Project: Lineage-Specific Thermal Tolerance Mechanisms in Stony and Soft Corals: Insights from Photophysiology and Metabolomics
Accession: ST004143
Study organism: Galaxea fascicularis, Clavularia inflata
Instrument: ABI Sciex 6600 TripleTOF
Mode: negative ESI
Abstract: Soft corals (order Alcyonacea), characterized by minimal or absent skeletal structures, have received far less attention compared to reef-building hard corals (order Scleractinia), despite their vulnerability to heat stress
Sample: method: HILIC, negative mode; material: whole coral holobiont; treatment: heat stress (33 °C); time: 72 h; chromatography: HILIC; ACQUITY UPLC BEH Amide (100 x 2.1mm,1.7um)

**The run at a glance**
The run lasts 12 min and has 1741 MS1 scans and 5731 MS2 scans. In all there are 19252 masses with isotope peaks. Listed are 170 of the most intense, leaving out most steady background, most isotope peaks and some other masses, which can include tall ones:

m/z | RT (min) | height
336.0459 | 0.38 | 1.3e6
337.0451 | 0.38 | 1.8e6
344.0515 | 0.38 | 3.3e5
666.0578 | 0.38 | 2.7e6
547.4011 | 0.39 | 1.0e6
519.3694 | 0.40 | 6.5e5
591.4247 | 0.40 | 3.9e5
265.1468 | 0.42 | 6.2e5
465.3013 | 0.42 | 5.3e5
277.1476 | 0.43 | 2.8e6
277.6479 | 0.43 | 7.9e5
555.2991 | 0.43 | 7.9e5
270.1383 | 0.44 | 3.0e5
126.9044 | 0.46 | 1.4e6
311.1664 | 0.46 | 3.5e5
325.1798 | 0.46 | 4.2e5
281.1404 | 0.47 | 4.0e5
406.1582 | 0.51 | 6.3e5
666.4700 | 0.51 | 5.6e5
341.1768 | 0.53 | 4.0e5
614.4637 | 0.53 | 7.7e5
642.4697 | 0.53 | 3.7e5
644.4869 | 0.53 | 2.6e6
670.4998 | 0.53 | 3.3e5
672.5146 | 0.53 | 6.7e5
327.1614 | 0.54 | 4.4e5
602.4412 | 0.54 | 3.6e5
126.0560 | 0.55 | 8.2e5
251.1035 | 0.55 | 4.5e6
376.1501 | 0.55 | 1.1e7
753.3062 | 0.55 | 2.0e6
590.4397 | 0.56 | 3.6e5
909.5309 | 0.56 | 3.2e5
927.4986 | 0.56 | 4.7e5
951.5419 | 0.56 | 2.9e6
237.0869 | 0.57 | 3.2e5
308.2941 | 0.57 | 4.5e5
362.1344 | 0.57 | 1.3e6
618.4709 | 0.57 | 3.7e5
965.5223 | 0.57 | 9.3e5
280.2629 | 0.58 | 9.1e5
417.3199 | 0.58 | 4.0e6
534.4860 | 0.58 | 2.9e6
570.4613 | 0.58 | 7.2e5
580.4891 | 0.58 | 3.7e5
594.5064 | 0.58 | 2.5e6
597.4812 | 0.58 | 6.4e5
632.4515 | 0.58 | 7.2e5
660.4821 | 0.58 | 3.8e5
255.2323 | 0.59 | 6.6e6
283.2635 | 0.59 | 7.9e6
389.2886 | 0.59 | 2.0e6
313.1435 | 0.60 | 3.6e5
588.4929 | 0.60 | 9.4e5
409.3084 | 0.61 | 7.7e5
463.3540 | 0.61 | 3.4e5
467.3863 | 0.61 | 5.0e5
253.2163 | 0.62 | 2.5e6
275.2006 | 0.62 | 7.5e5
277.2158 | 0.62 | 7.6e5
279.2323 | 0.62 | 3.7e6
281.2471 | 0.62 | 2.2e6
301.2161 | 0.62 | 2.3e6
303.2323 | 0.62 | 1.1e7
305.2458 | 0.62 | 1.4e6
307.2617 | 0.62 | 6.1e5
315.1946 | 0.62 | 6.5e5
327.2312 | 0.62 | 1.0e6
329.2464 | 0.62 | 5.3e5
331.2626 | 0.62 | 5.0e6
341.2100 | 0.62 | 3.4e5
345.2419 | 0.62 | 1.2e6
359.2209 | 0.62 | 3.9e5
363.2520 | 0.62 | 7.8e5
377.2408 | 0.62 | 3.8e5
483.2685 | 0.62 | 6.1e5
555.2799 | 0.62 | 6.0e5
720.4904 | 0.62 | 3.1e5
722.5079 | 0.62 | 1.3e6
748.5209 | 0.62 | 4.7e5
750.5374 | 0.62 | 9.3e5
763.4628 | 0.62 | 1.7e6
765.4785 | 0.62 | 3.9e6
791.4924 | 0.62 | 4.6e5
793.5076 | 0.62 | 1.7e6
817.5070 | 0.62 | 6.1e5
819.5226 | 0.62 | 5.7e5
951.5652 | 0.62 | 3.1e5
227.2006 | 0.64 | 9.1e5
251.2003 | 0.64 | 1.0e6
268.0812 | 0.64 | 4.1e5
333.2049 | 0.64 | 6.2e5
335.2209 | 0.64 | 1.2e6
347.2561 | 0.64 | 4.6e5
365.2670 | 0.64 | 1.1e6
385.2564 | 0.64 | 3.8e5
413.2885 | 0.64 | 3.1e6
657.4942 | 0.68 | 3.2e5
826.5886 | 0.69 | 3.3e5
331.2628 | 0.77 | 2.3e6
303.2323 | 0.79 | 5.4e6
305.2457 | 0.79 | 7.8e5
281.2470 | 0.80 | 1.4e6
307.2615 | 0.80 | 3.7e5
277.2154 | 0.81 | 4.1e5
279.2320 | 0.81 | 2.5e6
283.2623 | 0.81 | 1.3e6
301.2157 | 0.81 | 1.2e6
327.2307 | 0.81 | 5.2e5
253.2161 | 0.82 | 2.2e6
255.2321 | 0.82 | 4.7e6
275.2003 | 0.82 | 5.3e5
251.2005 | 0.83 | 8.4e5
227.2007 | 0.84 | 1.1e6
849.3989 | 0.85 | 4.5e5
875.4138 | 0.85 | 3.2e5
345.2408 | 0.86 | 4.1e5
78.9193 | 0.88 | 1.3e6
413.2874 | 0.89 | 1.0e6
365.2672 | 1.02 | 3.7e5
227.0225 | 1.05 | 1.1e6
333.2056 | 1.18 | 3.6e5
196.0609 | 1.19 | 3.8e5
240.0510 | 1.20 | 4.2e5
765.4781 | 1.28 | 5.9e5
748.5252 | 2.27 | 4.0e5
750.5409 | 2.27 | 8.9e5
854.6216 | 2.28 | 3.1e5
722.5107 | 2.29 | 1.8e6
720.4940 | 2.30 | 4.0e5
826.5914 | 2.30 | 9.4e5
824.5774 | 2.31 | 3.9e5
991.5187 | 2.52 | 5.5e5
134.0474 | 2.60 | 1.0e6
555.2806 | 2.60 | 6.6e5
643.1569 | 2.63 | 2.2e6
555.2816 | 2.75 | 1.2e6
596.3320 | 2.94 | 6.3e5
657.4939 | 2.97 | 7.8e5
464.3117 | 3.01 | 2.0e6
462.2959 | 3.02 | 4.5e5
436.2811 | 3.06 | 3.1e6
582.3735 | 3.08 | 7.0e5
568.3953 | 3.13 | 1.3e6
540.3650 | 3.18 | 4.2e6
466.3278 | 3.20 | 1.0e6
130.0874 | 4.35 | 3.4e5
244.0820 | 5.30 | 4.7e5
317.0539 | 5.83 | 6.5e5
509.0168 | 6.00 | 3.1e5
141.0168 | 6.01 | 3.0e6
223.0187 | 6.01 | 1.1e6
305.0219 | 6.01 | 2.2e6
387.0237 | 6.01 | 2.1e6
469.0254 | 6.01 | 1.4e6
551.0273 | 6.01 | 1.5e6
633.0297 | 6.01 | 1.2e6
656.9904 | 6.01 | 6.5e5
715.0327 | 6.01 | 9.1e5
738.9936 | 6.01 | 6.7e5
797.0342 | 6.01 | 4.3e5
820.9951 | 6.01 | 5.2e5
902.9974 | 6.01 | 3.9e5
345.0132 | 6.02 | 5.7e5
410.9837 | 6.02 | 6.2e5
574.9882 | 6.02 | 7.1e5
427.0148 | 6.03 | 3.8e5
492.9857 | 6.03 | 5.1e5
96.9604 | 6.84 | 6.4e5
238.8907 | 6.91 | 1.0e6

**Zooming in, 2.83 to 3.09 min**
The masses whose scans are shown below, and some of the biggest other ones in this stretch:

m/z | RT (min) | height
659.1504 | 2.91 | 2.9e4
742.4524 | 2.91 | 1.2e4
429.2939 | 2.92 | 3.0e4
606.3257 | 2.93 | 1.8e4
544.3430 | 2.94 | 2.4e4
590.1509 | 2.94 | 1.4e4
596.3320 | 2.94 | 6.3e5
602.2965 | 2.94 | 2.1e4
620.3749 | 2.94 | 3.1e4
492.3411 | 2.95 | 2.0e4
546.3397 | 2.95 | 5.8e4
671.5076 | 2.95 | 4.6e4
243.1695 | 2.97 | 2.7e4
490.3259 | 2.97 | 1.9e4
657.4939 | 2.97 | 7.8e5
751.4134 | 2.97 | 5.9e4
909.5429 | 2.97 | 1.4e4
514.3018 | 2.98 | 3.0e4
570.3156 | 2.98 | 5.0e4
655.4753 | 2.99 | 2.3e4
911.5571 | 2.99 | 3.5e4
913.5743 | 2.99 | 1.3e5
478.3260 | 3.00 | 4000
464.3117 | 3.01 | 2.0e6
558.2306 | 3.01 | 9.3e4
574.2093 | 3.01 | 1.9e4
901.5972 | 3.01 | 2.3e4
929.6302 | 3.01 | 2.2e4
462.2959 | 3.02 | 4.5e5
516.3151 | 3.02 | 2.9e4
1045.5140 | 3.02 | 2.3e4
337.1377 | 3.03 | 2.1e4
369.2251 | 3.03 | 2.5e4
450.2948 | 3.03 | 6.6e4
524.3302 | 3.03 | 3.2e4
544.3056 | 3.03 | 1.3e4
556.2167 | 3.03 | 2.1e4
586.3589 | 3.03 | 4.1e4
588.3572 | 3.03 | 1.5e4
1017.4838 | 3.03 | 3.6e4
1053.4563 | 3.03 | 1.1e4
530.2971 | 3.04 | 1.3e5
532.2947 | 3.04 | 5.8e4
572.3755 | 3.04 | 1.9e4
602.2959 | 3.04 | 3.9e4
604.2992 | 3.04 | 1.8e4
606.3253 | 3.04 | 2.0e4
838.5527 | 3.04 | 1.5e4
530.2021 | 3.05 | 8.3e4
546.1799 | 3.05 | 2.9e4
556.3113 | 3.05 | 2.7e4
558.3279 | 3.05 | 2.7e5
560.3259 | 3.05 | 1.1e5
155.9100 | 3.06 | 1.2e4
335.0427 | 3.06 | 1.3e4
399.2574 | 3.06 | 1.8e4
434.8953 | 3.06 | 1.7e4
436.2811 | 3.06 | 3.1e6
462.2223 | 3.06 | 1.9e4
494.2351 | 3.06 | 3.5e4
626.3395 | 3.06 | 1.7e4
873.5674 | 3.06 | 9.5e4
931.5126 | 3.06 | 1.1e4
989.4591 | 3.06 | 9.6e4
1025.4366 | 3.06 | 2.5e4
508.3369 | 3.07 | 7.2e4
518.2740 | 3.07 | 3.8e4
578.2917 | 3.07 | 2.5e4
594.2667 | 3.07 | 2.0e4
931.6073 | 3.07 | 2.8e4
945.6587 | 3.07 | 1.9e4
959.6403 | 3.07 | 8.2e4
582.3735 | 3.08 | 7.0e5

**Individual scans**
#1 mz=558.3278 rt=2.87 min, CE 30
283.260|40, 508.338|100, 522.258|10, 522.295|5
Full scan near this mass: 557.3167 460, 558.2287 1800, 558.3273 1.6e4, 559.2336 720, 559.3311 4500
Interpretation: A weak lead: LPC 18:0, C26H54NO7P, [M+Cl]-. Estimated probability 0.66.

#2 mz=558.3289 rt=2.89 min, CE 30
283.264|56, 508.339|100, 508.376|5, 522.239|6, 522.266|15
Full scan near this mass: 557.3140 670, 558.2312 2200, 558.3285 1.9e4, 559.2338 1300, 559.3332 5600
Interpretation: Probably LPC 18:0, C26H54NO7P, as [M+Cl]-. Estimated probability 0.84.
Assigned peaks: 283.264: C18H35O2-

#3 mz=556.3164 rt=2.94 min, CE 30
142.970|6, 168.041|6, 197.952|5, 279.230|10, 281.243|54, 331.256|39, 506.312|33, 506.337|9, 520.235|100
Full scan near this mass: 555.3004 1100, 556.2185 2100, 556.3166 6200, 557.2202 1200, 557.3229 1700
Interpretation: Ion formula C26H52ClNO7P-; adduct and structure open. A better scan would help confirm this.

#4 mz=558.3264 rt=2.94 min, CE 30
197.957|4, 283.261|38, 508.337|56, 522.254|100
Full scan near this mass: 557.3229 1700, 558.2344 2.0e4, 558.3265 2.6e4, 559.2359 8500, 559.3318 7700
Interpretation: Tentative composition C26H54ClNO7P-. Some main peaks are unassigned, so the spectrum may be mixed.

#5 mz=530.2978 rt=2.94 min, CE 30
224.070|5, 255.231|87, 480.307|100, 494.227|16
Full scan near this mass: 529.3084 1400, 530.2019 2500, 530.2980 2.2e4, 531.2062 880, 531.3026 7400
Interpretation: Probably LPC 16:0, C24H50NO7P, as [M+Cl]-. Estimated probability 0.83.
Assigned peaks: 255.231: C16H31O2-

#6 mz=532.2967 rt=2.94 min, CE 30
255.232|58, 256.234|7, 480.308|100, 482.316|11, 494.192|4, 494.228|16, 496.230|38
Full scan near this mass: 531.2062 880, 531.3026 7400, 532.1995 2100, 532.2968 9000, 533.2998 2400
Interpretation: Probably LPC 16:0, C24H50NO7P, as [M+Cl]-. What was isolated is the M+2 isotope of that ion. Estimated probability 0.78.

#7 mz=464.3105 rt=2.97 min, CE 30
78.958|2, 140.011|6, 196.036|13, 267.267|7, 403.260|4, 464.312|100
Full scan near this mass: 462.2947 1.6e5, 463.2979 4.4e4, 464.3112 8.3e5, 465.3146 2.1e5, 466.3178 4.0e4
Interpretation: Ion formula C23H47NO6P-; adduct and structure open. Estimated probability 1.00. Class: Glycerophospholipids.
Assigned peaks: 78.958: O3P- | 140.011: C2H7NO4P- | 196.036: C5H11NO5P- | 267.267: C18H35O- | 403.260: C21H40O5P- (loss of C2H7NO) | 464.312: precursor

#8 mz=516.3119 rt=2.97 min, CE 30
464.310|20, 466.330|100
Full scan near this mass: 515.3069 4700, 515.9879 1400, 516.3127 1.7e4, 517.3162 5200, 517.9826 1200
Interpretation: Tentative composition C24H50ClNO6P-. What was isolated is the M+2 isotope of that ion.

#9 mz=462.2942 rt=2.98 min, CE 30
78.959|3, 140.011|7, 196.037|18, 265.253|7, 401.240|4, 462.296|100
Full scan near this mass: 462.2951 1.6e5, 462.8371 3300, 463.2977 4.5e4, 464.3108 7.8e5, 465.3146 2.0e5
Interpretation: Ion formula C23H45NO6P-; adduct and structure open. Estimated probability 0.99. Class: Glycerophospholipids.
Assigned peaks: 78.959: O3P- | 140.011: C2H7NO4P- | 196.037: C5H11NO5P- | 265.253: C18H33O- | 462.296: precursor

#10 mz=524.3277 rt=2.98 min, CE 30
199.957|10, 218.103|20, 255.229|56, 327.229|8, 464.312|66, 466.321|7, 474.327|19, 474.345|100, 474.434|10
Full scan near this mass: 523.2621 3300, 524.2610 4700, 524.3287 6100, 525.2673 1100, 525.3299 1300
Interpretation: Comes out with scan 7, and the two masses fit one molecule, C23H48NO6P, as [M-H]- there and [M+CH3COO]- here. That would make the ion C25H51NO8P-.

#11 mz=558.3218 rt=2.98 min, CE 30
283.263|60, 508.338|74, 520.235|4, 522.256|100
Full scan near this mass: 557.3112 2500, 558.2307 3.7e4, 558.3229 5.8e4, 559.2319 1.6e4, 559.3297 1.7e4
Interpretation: Tentative composition C26H52ClNO7P-. What was isolated is the M+2 isotope of that ion. Estimated probability 0.70.

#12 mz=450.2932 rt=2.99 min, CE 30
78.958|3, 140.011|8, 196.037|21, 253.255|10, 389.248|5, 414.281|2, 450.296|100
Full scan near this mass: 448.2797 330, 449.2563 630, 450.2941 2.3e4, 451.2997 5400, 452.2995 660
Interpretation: Ion C22H45NO6P-, likely [M-H]- of C22H46NO6P; structure open. Estimated probability 0.99. Class: Glycerophospholipids.
Assigned peaks: 78.958: O3P- | 140.011: C2H7NO4P- | 196.037: C5H11NO5P- | 253.255: C17H33O- | 389.248: C20H38O5P- (loss of C2H7NO) | 414.281: C22H41NO4P- (loss of 2 H2O) | 450.296: precursor

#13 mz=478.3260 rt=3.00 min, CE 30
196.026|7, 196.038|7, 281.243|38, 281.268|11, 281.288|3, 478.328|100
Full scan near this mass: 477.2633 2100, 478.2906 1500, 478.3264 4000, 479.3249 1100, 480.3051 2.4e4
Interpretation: Tentative composition C24H49NO6P-. A better scan would help confirm this.

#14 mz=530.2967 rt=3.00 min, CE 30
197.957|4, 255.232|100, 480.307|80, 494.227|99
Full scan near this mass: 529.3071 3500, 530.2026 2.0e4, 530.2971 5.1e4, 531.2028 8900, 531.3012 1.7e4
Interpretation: Probably LPC 16:0, C24H50NO7P, as [M+Cl]-. Estimated probability 0.80.
Assigned peaks: 255.232: C16H31O2-

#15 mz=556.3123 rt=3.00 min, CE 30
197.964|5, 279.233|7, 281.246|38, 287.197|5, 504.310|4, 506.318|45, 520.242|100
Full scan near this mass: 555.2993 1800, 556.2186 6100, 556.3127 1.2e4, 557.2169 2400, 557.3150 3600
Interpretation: Ion formula C26H52ClNO7P-; adduct and structure open. A better scan would help confirm this. Some main peaks are unassigned, so the spectrum may be mixed.

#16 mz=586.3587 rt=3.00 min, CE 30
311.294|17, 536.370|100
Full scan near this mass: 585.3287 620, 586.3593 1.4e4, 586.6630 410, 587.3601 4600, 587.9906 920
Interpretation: A weak lead: LPC 20:0, C28H58NO7P, [M+Cl]-. A better scan would help confirm this. Estimated probability 0.67.
Assigned peaks: 311.294: C20H39O2-

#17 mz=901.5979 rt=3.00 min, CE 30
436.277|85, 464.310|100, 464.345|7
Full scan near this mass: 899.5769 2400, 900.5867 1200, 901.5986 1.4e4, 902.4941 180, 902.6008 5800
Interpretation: Ion formula C44H91N2O12P2-; adduct and structure open. Estimated probability 0.95. Class: Glycerophospholipids. Another ion of the same compound would help confirm this.

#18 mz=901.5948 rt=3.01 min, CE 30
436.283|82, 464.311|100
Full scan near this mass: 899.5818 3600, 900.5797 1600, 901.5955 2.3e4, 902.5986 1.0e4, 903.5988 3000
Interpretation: Tentative composition C44H91N2O12P2-. Another ion of the same compound would help confirm this. Estimated probability 0.54.

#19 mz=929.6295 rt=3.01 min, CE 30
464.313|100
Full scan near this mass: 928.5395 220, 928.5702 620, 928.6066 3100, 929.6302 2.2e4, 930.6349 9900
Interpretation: Comes out with scan 7, and together they fit one molecule, C23H48NO6P, as [M-H]- there and [2M-H]- here. The ion is then C46H95N2O12P2-.

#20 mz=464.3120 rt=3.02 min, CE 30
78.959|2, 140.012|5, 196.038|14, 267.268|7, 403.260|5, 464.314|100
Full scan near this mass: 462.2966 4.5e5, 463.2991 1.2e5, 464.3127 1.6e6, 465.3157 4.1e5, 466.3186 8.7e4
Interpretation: Ion formula C23H47NO6P-; adduct and structure open. Estimated probability 1.00. Class: Glycerophospholipids.
Assigned peaks: 78.959: O3P- | 140.012: C2H7NO4P- | 196.038: C5H11NO5P- | 267.268: C18H35O- | 403.260: C21H40O5P- (loss of C2H7NO) | 464.314: precursor

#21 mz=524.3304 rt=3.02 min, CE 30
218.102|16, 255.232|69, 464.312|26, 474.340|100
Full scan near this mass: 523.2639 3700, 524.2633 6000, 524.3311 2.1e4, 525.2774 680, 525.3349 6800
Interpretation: Appears at about the same time as scan 7, and the two masses fit one molecule, C23H48NO6P, as [M-H]- there and [M+CH3COO]- here. So this ion is probably C25H51NO8P-.
Assigned peaks: 218.102: C9H16NO5- | 255.232: C16H31O2- | 464.312: C23H47NO6P- (loss of C2H4O2)

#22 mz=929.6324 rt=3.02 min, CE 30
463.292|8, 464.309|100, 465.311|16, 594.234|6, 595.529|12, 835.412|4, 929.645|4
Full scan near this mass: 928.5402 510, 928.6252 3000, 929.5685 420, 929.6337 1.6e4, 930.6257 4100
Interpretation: Elutes with scan 7, and together they fit one molecule, C23H48NO6P, as [M-H]- there and [2M-H]- here. A weak lead: LPE O-18:1, C23H48NO6P, [2M-H]-. Another ion of the same compound would help confirm this. Estimated probability 0.56.

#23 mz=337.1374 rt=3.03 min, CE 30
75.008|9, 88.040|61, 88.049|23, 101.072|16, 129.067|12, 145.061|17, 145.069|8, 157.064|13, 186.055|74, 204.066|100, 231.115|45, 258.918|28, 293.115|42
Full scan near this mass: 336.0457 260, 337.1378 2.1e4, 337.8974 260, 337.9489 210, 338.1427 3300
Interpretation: Ion C16H21N2O6-, likely [M-H]- of C16H22N2O6; structure open. Estimated probability 0.96. Class: Carboxylic acids and derivatives.
Assigned peaks: 75.008: C2H3O3- | 88.040: C3H6NO2- | 101.072: C4H9N2O- | 129.067: C5H9N2O2- | 145.061: C5H9N2O3- | 157.064: C11H9O- | 186.055: C11H8NO2- | 204.066: C11H10NO3- | 231.115: C13H15N2O2- | 293.115: C14H17N2O5- (loss of C2H4O)
Candidates for C16H22N2O6 [M-H]-, with the chance of each: 19% CC(NC(=O)C(NC(=O)C(O)Cc1ccccc1)C(C)O)C(=O)O (in silico) | 81% other

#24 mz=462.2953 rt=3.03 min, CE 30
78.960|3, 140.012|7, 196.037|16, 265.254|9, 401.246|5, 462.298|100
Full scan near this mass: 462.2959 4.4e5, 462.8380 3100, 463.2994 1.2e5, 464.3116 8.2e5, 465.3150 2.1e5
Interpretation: Ion formula C23H45NO6P-; adduct and structure open. Estimated probability 0.99. Class: Glycerophospholipids.
Assigned peaks: 78.960: O3P- | 140.012: C2H7NO4P- | 196.037: C5H11NO5P- | 265.254: C18H33O- | 401.246: C21H38O5P- (loss of C2H7NO) | 462.298: precursor

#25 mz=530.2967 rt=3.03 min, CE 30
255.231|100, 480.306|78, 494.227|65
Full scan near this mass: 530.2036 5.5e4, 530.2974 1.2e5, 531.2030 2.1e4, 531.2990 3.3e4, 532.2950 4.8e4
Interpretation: Probably LPC 16:0, C24H50NO7P, as [M+Cl]-. Estimated probability 0.80.
Assigned peaks: 255.231: C16H31O2-

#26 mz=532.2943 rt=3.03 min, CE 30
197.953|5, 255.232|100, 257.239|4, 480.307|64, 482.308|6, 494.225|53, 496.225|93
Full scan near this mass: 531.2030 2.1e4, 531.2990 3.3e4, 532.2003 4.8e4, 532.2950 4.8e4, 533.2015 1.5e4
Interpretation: Probably LPC 16:0, C24H50NO7P, as [M+Cl]-. What was isolated is the M+2 isotope of that ion. Estimated probability 0.73.

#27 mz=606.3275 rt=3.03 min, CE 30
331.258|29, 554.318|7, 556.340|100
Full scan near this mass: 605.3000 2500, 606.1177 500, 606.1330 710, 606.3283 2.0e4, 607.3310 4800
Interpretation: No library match. Tentative formulas, best first: C29H54NO8P2-, score 0.37.

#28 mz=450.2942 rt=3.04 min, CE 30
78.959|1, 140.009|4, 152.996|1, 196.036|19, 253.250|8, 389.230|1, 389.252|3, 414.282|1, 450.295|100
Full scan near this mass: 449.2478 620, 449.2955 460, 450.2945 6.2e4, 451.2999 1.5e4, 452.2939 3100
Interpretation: Ion formula C22H45NO6P-; adduct and structure open. Estimated probability 1.00. Class: Glycerophospholipids.
Assigned peaks: 78.959: O3P- | 152.996: C3H6O5P- | 196.036: C5H11NO5P- | 450.295: precursor

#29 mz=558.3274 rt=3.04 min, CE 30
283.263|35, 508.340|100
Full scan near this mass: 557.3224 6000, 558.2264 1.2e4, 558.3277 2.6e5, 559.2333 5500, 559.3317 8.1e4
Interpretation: Ion formula C26H54ClNO7P-; adduct and structure open.

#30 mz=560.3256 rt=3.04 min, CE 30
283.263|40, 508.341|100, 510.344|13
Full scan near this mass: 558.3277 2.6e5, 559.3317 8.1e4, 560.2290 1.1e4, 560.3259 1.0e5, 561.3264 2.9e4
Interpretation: Tentative composition C26H54ClNO7P-. What was isolated is the M+2 isotope of that ion.

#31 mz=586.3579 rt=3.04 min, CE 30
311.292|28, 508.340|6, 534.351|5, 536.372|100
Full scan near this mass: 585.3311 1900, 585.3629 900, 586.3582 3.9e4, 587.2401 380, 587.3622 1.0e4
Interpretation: Tentative composition C28H58ClNO7P-.

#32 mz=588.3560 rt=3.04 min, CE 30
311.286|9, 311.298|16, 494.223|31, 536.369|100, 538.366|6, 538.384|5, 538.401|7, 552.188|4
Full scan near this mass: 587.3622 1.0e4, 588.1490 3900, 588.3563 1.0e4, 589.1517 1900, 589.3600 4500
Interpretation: A weak lead: LPC 20:0, C28H58NO7P, [M+Cl]-. What was isolated is the M+2 isotope of that ion. Estimated probability 0.59.

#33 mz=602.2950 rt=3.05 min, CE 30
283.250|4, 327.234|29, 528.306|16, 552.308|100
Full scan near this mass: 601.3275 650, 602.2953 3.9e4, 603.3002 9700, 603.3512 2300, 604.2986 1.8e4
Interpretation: A weak lead: LPC 22:6, C30H50NO7P, [M+Cl]-. Estimated probability 0.54.
Assigned peaks: 327.234: C22H31O2-

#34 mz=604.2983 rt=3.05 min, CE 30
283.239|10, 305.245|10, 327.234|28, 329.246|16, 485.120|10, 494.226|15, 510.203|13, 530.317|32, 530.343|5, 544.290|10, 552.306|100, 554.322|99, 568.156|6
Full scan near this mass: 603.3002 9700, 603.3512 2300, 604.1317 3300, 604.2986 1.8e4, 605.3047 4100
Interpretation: A weak lead: LPC 22:6, C30H50NO7P, [M+Cl]-. What was isolated is the M+2 isotope of that ion. Estimated probability 0.67.

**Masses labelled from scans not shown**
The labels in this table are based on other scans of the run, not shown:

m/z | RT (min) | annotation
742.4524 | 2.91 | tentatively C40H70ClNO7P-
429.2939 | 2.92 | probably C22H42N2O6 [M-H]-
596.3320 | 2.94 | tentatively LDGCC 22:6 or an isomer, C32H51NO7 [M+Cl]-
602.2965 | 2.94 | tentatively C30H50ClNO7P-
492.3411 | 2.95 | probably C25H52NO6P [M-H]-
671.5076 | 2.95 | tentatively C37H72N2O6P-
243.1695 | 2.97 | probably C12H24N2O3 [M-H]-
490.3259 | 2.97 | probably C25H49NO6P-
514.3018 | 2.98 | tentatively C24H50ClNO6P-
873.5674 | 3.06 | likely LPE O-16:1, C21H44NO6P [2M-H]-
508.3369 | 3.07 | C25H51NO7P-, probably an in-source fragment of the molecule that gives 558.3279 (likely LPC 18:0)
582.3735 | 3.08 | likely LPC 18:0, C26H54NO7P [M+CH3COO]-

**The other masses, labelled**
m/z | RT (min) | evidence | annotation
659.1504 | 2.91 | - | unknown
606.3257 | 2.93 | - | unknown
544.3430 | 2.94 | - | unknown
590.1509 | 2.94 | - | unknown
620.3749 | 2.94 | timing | probably [M+CH3COO]- of the molecule that gives 596.3320 (tentatively LDGCC 22:6 or an isomer)
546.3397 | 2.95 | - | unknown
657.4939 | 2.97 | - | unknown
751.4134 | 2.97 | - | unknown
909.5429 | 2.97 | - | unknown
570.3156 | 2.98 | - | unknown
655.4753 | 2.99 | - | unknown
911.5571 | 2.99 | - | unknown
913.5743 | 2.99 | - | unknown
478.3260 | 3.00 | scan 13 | tentatively C24H49NO6P-
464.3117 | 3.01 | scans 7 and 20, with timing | probably [M-H]- of the molecule that gives 929.6302 (tentatively LPE O-18:1)
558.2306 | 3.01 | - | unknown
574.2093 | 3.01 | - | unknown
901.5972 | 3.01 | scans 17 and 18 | probably C44H91N2O12P2-
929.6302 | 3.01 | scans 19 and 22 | tentatively LPE O-18:1, C23H48NO6P [2M-H]-
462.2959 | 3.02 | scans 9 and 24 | C23H45NO6P-
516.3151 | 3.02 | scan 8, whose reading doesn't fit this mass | unknown
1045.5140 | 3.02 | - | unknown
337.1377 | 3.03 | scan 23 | probably C16H22N2O6 [M-H]-
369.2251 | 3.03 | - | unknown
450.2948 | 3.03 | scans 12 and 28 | probably C22H46NO6P [M-H]-
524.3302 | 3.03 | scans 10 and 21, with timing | probably [M+CH3COO]- of the molecule that gives 929.6302 (tentatively LPE O-18:1)
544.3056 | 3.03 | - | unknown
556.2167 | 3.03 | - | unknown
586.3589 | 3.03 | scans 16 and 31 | tentatively LPC 20:0, C28H58NO7P [M+Cl]-
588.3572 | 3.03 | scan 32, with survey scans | probably an isotope peak of 586.3589
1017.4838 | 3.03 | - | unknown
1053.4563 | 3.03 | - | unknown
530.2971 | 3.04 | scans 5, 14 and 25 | likely LPC 16:0, C24H50NO7P [M+Cl]-
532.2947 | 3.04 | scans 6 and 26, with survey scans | probably an isotope peak of 530.2971
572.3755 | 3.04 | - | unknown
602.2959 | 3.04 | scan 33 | tentatively LPC 22:6, C30H50NO7P [M+Cl]-
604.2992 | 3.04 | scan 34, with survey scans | probably an isotope peak of 602.2959
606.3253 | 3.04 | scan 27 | unknown
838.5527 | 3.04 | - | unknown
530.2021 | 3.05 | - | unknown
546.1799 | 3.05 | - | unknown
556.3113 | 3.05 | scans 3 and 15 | probably C26H52ClNO7P-, which with 518.2740 and 578.2917 fits [M+CH3COO]- of C24H49ClNO5P
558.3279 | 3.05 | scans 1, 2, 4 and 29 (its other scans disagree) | likely LPC 18:0, C26H54NO7P [M+Cl]-
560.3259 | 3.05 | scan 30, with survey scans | probably an isotope peak of 558.3279
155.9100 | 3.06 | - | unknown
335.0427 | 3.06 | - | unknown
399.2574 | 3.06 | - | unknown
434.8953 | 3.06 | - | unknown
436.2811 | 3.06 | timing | probably [M-H]- of the molecule that gives 873.5674 (likely LPE O-16:1)
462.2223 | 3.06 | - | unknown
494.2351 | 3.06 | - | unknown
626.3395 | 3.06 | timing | probably [M+CH3COO]- of the molecule that gives 602.2959 (tentatively LPC 22:6)
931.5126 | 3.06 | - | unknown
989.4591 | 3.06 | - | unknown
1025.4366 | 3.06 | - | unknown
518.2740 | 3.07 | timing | probably [M+Na-2H]- of the molecule that gives 556.3113 (C24H49ClNO5P)
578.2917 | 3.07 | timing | probably [M-H+CH3COONa]- of the molecule that gives 556.3113 (C24H49ClNO5P)
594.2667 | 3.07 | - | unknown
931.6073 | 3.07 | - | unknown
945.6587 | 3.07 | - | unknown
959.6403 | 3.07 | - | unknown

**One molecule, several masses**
- At 2.94 min, 2 masses probably come from one molecule, tentatively LDGCC 22:6 or an isomer (C32H51NO7): 596.3320 [M+Cl]- and 620.3749 [M+CH3COO]-.
- At 3.01 min, 3 masses probably come from one molecule, tentatively LPE O-18:1 (C23H48NO6P): 929.6302 [2M-H]-, 464.3117 [M-H]- and 524.3302 [M+CH3COO]-.
- At 3.04 min, 2 masses probably come from one molecule, tentatively LPC 22:6 (C30H50NO7P): 602.2959 [M+Cl]- and 626.3395 [M+CH3COO]-.
- At 3.05 min, 2 masses probably come from one molecule, likely LPC 18:0 (C26H54NO7P): 558.3279 [M+Cl]- and 508.3369 fragment.
- At 3.05 min, 3 masses probably come from one molecule, C24H49ClNO5P: 556.3113 [M+CH3COO]-, 518.2740 [M+Na-2H]- and 578.2917 [M-H+CH3COONa]-.
- At 3.06 min, 2 masses probably come from one molecule, likely LPE O-16:1 (C21H44NO6P): 873.5674 [2M-H]- and 436.2811 [M-H]-.